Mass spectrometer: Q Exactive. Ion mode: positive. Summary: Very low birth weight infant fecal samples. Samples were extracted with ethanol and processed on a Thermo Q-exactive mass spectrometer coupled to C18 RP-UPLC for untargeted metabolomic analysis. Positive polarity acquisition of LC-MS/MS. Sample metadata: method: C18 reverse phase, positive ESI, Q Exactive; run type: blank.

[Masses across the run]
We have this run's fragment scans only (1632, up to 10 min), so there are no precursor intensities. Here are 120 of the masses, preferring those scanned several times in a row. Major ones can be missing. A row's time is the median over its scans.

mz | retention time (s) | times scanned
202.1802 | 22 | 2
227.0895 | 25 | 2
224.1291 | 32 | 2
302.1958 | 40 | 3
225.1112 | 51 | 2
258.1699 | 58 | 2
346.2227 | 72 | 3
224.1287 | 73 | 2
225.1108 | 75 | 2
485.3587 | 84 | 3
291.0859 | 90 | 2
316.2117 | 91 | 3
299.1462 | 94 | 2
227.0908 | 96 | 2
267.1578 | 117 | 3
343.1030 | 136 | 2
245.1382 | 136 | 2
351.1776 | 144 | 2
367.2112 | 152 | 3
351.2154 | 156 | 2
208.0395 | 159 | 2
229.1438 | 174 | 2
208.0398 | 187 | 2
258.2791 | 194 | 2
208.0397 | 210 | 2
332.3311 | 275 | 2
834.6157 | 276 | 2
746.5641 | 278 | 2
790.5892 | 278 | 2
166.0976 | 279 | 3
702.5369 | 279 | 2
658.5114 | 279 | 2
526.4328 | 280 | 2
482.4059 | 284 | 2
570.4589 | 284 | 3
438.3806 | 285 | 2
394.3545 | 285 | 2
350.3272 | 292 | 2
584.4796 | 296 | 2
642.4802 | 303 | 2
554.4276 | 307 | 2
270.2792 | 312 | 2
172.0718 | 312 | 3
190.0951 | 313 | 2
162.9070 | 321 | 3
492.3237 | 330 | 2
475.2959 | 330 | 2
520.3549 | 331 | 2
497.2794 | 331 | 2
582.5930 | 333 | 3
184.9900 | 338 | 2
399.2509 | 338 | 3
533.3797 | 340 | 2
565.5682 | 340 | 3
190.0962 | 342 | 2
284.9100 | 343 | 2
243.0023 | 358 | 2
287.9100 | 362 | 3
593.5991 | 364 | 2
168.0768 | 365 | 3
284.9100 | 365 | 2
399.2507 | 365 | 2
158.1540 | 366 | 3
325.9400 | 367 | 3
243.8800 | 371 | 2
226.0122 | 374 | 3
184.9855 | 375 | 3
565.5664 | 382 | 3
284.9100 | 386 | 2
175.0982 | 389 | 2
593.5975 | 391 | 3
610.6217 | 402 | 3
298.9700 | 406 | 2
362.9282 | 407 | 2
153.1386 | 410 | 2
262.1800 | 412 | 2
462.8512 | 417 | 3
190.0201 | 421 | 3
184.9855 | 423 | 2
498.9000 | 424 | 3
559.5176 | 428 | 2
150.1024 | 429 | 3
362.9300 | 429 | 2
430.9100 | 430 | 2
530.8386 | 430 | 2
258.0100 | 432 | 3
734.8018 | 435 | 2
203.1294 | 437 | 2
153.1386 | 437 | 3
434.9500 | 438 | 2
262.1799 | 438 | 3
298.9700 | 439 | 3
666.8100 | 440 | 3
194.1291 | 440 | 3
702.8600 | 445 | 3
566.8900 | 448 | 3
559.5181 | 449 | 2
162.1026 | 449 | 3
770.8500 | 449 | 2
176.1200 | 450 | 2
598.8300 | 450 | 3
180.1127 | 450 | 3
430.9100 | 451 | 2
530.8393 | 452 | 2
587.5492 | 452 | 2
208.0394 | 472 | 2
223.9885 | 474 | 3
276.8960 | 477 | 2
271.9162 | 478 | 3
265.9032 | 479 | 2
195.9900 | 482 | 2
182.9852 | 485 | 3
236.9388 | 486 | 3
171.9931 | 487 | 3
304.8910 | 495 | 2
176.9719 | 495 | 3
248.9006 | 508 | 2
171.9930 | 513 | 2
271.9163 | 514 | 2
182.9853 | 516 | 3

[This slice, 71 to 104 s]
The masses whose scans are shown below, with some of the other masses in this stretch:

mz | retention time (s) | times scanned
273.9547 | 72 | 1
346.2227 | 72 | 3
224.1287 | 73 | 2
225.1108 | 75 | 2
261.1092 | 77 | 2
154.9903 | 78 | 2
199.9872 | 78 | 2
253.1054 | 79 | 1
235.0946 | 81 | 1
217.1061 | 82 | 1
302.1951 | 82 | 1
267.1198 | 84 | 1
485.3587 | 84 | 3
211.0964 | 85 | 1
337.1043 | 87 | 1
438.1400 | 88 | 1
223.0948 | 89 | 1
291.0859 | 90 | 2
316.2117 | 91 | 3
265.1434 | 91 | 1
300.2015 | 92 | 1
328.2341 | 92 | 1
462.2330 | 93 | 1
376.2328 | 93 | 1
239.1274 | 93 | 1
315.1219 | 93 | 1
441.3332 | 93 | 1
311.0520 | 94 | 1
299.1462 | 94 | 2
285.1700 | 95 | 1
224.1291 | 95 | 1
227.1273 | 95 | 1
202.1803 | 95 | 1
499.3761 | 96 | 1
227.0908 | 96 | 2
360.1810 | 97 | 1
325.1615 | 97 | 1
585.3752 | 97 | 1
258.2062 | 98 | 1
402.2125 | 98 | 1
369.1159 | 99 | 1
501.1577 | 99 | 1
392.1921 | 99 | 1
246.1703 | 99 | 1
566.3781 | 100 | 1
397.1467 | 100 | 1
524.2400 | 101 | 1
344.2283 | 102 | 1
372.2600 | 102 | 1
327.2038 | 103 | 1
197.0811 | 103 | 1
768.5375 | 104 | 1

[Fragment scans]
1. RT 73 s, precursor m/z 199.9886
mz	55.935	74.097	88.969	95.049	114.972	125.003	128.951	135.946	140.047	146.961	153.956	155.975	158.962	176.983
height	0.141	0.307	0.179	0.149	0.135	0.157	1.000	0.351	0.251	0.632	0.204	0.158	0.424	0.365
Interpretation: Likely inorganic or metal-containing ion.

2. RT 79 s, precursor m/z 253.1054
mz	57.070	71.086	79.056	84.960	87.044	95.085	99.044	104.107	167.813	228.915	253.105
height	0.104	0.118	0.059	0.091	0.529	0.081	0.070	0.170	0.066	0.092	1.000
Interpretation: Ion C11H18NaO5+, likely [M+Na]+ of C11H18O5; structure open. A better scan would help confirm this.
Peaks:
57.070: C4H9+
71.086: C5H11+
87.044: C4H7O2+
95.085: C7H11+
99.044: C5H7O2+
253.105: C11H18NaO5+ (precursor)

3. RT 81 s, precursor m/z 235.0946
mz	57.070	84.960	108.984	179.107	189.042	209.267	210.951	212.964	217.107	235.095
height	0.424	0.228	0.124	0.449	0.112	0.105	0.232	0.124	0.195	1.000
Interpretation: Ion formula probably C11H16NaO4+. A better scan would help confirm this.

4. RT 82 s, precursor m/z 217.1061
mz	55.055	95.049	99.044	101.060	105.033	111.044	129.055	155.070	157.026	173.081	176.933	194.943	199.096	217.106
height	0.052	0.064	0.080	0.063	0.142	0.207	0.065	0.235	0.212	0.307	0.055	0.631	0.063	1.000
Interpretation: Ion formula probably C10H17O5+. A better scan would help confirm this.
Peaks:
55.055: C4H7+
95.049: C6H7O+
99.044: C5H7O2+
101.060: C5H9O2+
105.033: C7H5O+
111.044: C6H7O2+
129.055: C6H9O3+ loss of C4H8O2
155.070: C8H11O3+ loss of C2H6O2
173.081: C8H13O4+ loss of C2H4O
199.096: C10H15O4+ loss of H2O
217.106: C10H17O5+ (precursor)

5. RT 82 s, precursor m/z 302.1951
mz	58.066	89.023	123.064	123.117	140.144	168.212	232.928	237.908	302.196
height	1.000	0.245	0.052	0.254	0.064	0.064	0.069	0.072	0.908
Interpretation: Ion C15H28NO5+, likely [M+H]+ of C15H27NO5; structure open. Class: Fatty Acyls. A better scan would help confirm this.
Peaks:
58.066: C3H8N+
89.023: C3H5O3+
123.117: C9H15+
140.144: C9H18N+
302.196: C15H28NO5+ (precursor)

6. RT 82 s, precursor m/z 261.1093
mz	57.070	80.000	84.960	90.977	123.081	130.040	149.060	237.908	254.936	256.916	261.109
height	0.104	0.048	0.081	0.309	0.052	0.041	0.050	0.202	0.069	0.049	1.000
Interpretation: Ion formula probably C13H18NaO4+. A better scan would help confirm this.

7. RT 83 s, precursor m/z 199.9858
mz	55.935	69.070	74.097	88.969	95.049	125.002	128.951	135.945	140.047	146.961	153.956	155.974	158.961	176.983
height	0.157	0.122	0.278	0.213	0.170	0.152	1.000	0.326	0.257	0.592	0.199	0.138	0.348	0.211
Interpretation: Likely inorganic or metal-containing ion.

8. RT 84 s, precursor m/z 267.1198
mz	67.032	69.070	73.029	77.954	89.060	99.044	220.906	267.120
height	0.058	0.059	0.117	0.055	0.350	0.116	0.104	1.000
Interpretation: Ion formula probably C12H20NaO5+. A better scan would help confirm this.
Peaks:
69.070: C5H9+
73.029: C3H5O2+
89.060: C4H9O2+
99.044: C5H7O2+
267.120: C12H20NaO5+ (precursor)

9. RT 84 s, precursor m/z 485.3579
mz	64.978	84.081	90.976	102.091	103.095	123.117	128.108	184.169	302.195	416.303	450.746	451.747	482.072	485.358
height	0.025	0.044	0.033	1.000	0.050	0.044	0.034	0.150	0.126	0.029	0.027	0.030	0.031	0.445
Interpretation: Likely CC1(C)CC(OC(=O)CCC(=O)OC2CC(C)(C)N(CCO)C(C)(C)C2)CC(C)(C)N1CCO (C26H48N2O6, [M+H]+). Class: Piperidines.
Peaks:
84.081: C5H10N+ tetrahydropyridinium (piperidine type)
102.091: C5H12NO+
123.117: C9H15+
184.169: C11H22NO+ (piece *C1CC(C)(C)N(CCO)C(C)(C)C1)
302.195: C15H28NO5+ (piece *OC(=O)CCC(=O)OC1CC(C)(C)N(CCO)C(C)(C)C1)
485.358: C26H49N2O6+ (precursor)
Possible structures for C26H48N2O6 [M+H]+ (probability):
CC1(C)CC(OC(=O)CCC(=O)OC2CC(C)(C)N(CCO)C(C)(C)C2)CC(C)(C)N1CCO 0.72
CCON1C(C)(C)CC(OC(=O)CCC(=O)OC2CC(C)(C)N(OCC)C(C)(C)C2)CC1(C)C 0.04
other 0.24

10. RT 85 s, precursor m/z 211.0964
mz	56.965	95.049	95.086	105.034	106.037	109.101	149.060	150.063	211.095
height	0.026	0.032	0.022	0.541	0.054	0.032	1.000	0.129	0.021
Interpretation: Tentatively 2-(2-Hydroxyethoxy)ethyl benzoate, O=C(OCCOCCO)c1ccccc1 or a related isomer (C11H14O4, [M+H]+). Class: Benzene and substituted derivatives.
Peaks:
105.034: C7H5O+
149.060: C9H9O2+ loss of C2H6O2
211.095: C11H15O4+ (precursor)
Possible structures for C11H14O4 [M+H]+ (probability):
2-(2-Hydroxyethoxy)ethyl benzoate, O=C(OCCOCCO)c1ccccc1 0.44
other 0.56

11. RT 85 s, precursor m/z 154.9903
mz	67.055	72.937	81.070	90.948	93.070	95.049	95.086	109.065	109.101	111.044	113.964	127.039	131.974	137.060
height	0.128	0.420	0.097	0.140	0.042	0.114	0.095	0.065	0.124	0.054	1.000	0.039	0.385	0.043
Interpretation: Reads as iron adduct ion (FeC4H7N2O+).

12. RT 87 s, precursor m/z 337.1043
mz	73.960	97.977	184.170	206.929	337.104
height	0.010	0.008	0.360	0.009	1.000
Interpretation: Ion formula probably C18H18NaO5+.

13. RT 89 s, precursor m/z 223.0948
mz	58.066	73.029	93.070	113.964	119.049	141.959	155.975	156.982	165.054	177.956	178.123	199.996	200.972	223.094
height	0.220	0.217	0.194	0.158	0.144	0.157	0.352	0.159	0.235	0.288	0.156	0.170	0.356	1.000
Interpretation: Ion formula probably C10H16NaO4+. A better scan would help confirm this. Much of the strong signal is not assigned to this ion.

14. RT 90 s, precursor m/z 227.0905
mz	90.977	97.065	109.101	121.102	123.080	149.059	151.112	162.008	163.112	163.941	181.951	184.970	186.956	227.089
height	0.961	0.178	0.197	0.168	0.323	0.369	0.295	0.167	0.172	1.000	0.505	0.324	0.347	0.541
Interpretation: Small ions: 121.102 C9H13+, 109.101 C8H13+.

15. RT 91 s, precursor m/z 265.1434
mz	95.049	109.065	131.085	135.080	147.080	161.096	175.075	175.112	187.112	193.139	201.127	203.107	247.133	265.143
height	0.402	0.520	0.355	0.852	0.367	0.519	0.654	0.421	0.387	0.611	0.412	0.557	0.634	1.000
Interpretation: Ion C15H21O4+, likely [M+H]+ of C15H20O4; structure open.
Peaks:
95.049: C6H7O+
109.065: C7H9O+
131.085: C10H11+
135.080: C9H11O+
147.080: C10H11O+
161.096: C11H13O+
175.075: C11H11O2+ loss of C4H10O2
175.112: C12H15O+ loss of C3H6O3
187.112: C13H15O+ loss of C2H6O3
201.127: C14H17O+ loss of CH2O2 + H2O
203.107: C13H15O2+ loss of C2H6O2
247.133: C15H19O3+ loss of H2O
265.143: C15H21O4+ (precursor)

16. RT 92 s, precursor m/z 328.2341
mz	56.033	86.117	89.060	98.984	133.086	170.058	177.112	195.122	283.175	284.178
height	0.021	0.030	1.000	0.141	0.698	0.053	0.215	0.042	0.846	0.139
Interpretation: Tentatively CCOCCOCCOCCOCCOCCOCCO (C14H30O7, [M+NH4]+). Class: Organooxygen compounds.
Peaks:
89.060: C4H9O2+
133.086: C6H13O3+
177.112: C8H17O4+
195.122: C8H19O5+
283.175: C12H27O7+ loss of C2H7N
Possible structures for C14H30O7 [M+NH4]+ (probability):
CCOCCOCCOCCOCCOCCOCCO 0.62
other 0.38

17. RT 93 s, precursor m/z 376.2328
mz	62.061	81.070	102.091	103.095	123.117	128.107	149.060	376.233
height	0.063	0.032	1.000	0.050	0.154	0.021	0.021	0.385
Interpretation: Ion formula probably C18H34NO7+.
Peaks:
62.061: C2H8NO+
102.091: C5H12NO+
123.117: C9H15+
376.233: C18H34NO7+ (precursor)

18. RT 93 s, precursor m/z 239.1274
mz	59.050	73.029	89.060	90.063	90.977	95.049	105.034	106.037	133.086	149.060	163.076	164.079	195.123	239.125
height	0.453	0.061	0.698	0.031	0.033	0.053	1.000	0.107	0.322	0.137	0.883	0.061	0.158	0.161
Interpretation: Ion C13H19O4+, likely [M+H]+ of C13H18O4; structure open.
Peaks:
59.050: C3H7O+
73.029: C3H5O2+
89.060: C4H9O2+
95.049: C6H7O+
105.034: C7H5O+
133.086: C6H13O3+
149.060: C9H9O2+ loss of C4H10O2
163.076: C10H11O2+ loss of C3H8O2
239.125: C13H19O4+ (precursor)
Possible structures for C13H18O4 [M+H]+ (probability):
2-[2-(2-methoxyethoxy)ethoxy]-1-phenylethanone, COCCOCCOCC(=O)c1ccccc1 0.14
1-(2-hydroxypropoxy)propan-2-yl benzoate, CC(O)COCC(C)OC(=O)c1ccccc1 0.09
other 0.77

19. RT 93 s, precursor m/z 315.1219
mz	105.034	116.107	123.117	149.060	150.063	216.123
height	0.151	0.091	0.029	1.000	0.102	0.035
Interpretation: The ion is C18H19O5+. Possibly formed in the source.
Peaks:
105.034: C7H5O+
149.060: C9H9O2+

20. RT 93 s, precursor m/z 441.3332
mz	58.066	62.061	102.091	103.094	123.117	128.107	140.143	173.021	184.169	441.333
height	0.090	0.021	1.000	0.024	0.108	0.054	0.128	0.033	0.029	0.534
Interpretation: Ion C24H45N2O5+, likely [M+H]+ of C24H44N2O5; structure open. Class: Piperidines.
Peaks:
58.066: C3H8N+
102.091: C5H12NO+
123.117: C9H15+
128.107: C7H14NO+
140.143: C9H18N+
441.333: C24H45N2O5+ (precursor)
Possible structures for C24H44N2O5 [M+H]+ (probability):
CC1(C)CC(OC(=O)CCC(=O)OC2CC(C)(C)N(CCO)C(C)(C)C2)CC(C)(C)N1 (in silico) 0.16
other 0.84

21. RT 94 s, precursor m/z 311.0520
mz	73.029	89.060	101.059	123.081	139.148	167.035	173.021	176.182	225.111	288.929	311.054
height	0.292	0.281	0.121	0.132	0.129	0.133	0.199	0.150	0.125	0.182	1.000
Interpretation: The ion is C15H12NaO6+. Another ion of the same compound would help confirm this.

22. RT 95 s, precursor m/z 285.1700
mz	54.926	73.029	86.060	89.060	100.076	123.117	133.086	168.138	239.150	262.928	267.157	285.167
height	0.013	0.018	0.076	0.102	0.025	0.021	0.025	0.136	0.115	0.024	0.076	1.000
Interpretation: Precursor loses C6H10O5 to 123.117. Small ions: 123.117 C9H15+, 89.060 C4H9O2+, 86.060 C4H8NO+, 73.029 C3H5O2+.

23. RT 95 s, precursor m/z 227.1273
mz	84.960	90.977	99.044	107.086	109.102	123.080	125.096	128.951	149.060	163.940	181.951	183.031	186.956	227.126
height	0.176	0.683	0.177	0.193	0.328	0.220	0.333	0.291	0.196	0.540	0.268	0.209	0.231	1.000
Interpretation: Small ions: 125.096 C8H13O+, 109.102 C8H13+, 107.086 C8H11+, 99.044 C5H7O2+.

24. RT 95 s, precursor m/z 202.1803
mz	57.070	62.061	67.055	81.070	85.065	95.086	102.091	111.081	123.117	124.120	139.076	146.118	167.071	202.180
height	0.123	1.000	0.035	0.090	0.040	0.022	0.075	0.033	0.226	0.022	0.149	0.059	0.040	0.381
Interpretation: Likely 4-Hydroxy-1-(2-hydroxyethyl)-2,2,6,6-tetramethylpiperidine, CC1(C)CC(O)CC(C)(C)N1CCO (C11H23NO2, [M+H]+).
Peaks:
57.070: C4H9+
62.061: C2H8NO+
81.070: C6H9+
102.091: C5H12NO+
123.117: C9H15+
146.118: C7H16NO2+ loss of C4H8
202.180: C11H24NO2+ (precursor)
Possible structures for C11H23NO2 [M+H]+ (probability):
4-Hydroxy-1-(2-hydroxyethyl)-2,2,6,6-tetramethylpiperidine, CC1(C)CC(O)CC(C)(C)N1CCO 0.84
other 0.16

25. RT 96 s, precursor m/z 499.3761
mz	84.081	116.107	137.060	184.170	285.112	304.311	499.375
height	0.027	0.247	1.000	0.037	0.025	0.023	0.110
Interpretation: Ion formula probably C27H51N2O6+. A better scan would help confirm this.
Peaks:
116.107: C6H14NO+
137.060: C8H9O2+
499.375: C27H51N2O6+ (precursor)

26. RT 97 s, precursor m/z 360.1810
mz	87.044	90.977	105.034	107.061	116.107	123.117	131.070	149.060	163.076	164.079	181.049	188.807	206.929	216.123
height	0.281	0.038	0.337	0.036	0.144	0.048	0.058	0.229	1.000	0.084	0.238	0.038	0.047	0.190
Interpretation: Ion C20H26NO5+, likely [M+NH4]+ of C20H22O5; structure open. Class: Benzene and substituted derivatives.
Peaks:
87.044: C4H7O2+
105.034: C7H5O+
123.117: C9H15+
131.070: C6H11O3+
149.060: C9H9O2+
163.076: C10H11O2+
181.049: C9H9O4+
216.123: C10H18NO4+
Possible structures for C20H22O5 [M+NH4]+ (probability):
3-(3-benzoyloxypropoxy)propyl benzoate, O=C(OCCCOCCCOC(=O)c1ccccc1)c1ccccc1 0.25
Di(propylene glycol) dibenzoate, CC(COCC(C)OC(=O)c1ccccc1)OC(=O)c1ccccc1 0.19
2-(2-benzoyloxypropoxy)propyl benzoate, CC(COC(=O)c1ccccc1)OCC(C)OC(=O)c1ccccc1 0.15
2-(1-benzoyloxypropan-2-yloxy)propyl benzoate, CC(COC(=O)c1ccccc1)OC(C)COC(=O)c1ccccc1 0.07
other 0.34

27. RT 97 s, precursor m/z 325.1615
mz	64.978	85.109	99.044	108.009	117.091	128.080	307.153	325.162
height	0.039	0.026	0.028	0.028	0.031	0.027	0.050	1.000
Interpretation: The ion is C15H26NaO6+. A better scan would help confirm this.

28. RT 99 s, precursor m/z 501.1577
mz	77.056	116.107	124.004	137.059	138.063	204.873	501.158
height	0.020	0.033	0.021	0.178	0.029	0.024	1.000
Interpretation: Tentatively Kelampayoside A, COc1cc(OC2OC(COC3OCC(O)(CO)C3O)C(O)C(O)C2O)cc(OC)c1OC or a related isomer (C20H30O13, [M+Na]+). A better scan would help confirm this.
Peaks:
137.059: C8H9O2+
501.158: C20H30NaO13+ (precursor)
Possible structures for C20H30O13 [M+Na]+ (probability):
Kelampayoside A, COc1cc(OC2OC(COC3OCC(O)(CO)C3O)C(O)C(O)C2O)cc(OC)c1OC 0.13
COc1cc(OC2OC(COC3OCC(O)C(O)C3O)C(O)C(O)C2O)cc(OC)c1OC 0.04
other 0.83

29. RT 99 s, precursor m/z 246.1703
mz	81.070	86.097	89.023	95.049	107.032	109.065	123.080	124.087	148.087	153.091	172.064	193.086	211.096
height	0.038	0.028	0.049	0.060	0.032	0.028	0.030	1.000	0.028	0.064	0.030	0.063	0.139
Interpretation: The ion is C12H24NO4+. A better scan would help confirm this.

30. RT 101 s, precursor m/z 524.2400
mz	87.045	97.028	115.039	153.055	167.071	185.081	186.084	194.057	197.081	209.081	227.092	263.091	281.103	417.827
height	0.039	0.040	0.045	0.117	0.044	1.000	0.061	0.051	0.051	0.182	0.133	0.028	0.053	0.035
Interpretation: Formula candidates: C28H34N3O7+ 0.10.

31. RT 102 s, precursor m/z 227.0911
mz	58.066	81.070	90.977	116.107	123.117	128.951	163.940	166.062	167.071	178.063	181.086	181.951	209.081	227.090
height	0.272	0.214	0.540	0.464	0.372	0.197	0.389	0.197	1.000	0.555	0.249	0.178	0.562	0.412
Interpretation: Ion C11H15O5+, likely [M+H]+ of C11H14O5; structure open.
Peaks:
81.070: C6H9+
166.062: C9H10O3+•
167.071: C9H11O3+ loss of C2H4O2
178.063: C10H10O3+•
181.086: C10H13O3+ loss of CH2O2
209.081: C11H13O4+ loss of H2O
227.090: C11H15O5+ (precursor)

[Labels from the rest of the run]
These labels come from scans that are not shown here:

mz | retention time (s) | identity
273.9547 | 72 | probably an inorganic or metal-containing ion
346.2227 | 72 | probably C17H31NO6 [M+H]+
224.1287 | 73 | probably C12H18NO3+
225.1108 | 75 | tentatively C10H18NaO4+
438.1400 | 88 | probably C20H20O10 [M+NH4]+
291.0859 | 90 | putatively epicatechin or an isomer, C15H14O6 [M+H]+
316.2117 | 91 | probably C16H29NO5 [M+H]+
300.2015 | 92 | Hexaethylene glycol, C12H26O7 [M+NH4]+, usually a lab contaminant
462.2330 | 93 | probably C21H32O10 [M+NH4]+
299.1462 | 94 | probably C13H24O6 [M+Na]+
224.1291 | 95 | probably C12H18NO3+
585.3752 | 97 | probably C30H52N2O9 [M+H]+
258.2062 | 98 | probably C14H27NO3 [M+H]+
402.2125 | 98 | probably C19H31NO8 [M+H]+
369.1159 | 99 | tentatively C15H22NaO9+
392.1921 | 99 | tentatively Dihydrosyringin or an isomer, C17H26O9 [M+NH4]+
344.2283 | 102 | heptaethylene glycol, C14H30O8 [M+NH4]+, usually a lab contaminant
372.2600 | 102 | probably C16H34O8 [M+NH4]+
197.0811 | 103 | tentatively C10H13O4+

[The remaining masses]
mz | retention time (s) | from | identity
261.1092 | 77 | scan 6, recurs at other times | tentatively C13H18NaO4+ (perhaps background, or a peak's tail)
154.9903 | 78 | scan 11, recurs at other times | probably an iron adduct ion (perhaps background, or a peak's tail)
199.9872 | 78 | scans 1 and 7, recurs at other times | probably an inorganic or metal-containing ion (perhaps background, or a peak's tail)
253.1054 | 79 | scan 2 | probably C11H18O5 [M+Na]+
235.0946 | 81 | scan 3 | tentatively C11H16NaO4+
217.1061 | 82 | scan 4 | tentatively C10H17O5+
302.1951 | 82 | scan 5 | probably C15H27NO5 [M+H]+
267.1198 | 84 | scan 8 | tentatively C12H20NaO5+
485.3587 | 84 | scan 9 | likely CC1(C)CC(OC(=O)CCC(=O)OC2CC(C)(C)N(CCO)C(C)(C)C2)CC(C)(C)N1CCO, C26H48N2O6 [M+H]+, usually a lab contaminant
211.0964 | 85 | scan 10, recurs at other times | tentatively 2-(2-Hydroxyethoxy)ethyl benzoate or an isomer, C11H14O4 [M+H]+, usually a lab contaminant (perhaps background, or a peak's tail)
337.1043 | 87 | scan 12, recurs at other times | tentatively C18H18NaO5+ (perhaps background, or a peak's tail)
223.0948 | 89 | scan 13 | tentatively C10H16NaO4+ (the spectrum may be mixed)
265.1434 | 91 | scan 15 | probably C15H20O4 [M+H]+
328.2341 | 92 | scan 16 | tentatively CCOCCOCCOCCOCCOCCOCCO, C14H30O7 [M+NH4]+, usually a lab contaminant
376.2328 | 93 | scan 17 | tentatively C18H34NO7+
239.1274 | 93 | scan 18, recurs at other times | probably C13H18O4 [M+H]+ (perhaps background, or a peak's tail)
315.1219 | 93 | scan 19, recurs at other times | C18H19O5+ (perhaps background, or a peak's tail)
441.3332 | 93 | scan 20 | probably C24H44N2O5 [M+H]+
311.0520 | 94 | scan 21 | probably C15H12NaO6+
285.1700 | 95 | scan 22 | no label
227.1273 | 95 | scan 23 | no label
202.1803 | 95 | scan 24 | likely 4-Hydroxy-1-(2-hydroxyethyl)-2,2,6,6-tetramethylpiperidine, C11H23NO2 [M+H]+, usually a lab contaminant
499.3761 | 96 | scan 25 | tentatively C27H51N2O6+
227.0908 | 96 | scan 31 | probably C11H14O5 [M+H]+
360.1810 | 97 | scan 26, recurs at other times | probably C20H22O5 [M+NH4]+ (perhaps background, or a peak's tail)
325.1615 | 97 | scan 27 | probably C15H26NaO6+
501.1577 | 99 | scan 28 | tentatively Kelampayoside A or an isomer, C20H30O13 [M+Na]+
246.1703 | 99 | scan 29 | probably C12H24NO4+
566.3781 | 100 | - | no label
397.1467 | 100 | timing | probably [M+Na]+ of the molecule that gives 392.1921 (tentatively Dihydrosyringin or an isomer)
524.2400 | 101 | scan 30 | no label
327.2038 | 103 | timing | probably [M+H]+ of the molecule that gives 344.2283 (heptaethylene glycol), usually a lab contaminant
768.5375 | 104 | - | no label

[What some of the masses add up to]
- At 99 s, 2 masses probably come from one molecule, tentatively Dihydrosyringin or an isomer (C17H26O9): 392.1921 [M+NH4]+ and 397.1467 [M+Na]+.
- At 102 s, 2 masses probably come from one molecule, heptaethylene glycol (C14H30O8), usually a lab contaminant: 344.2283 [M+NH4]+ and 327.2038 [M+H]+.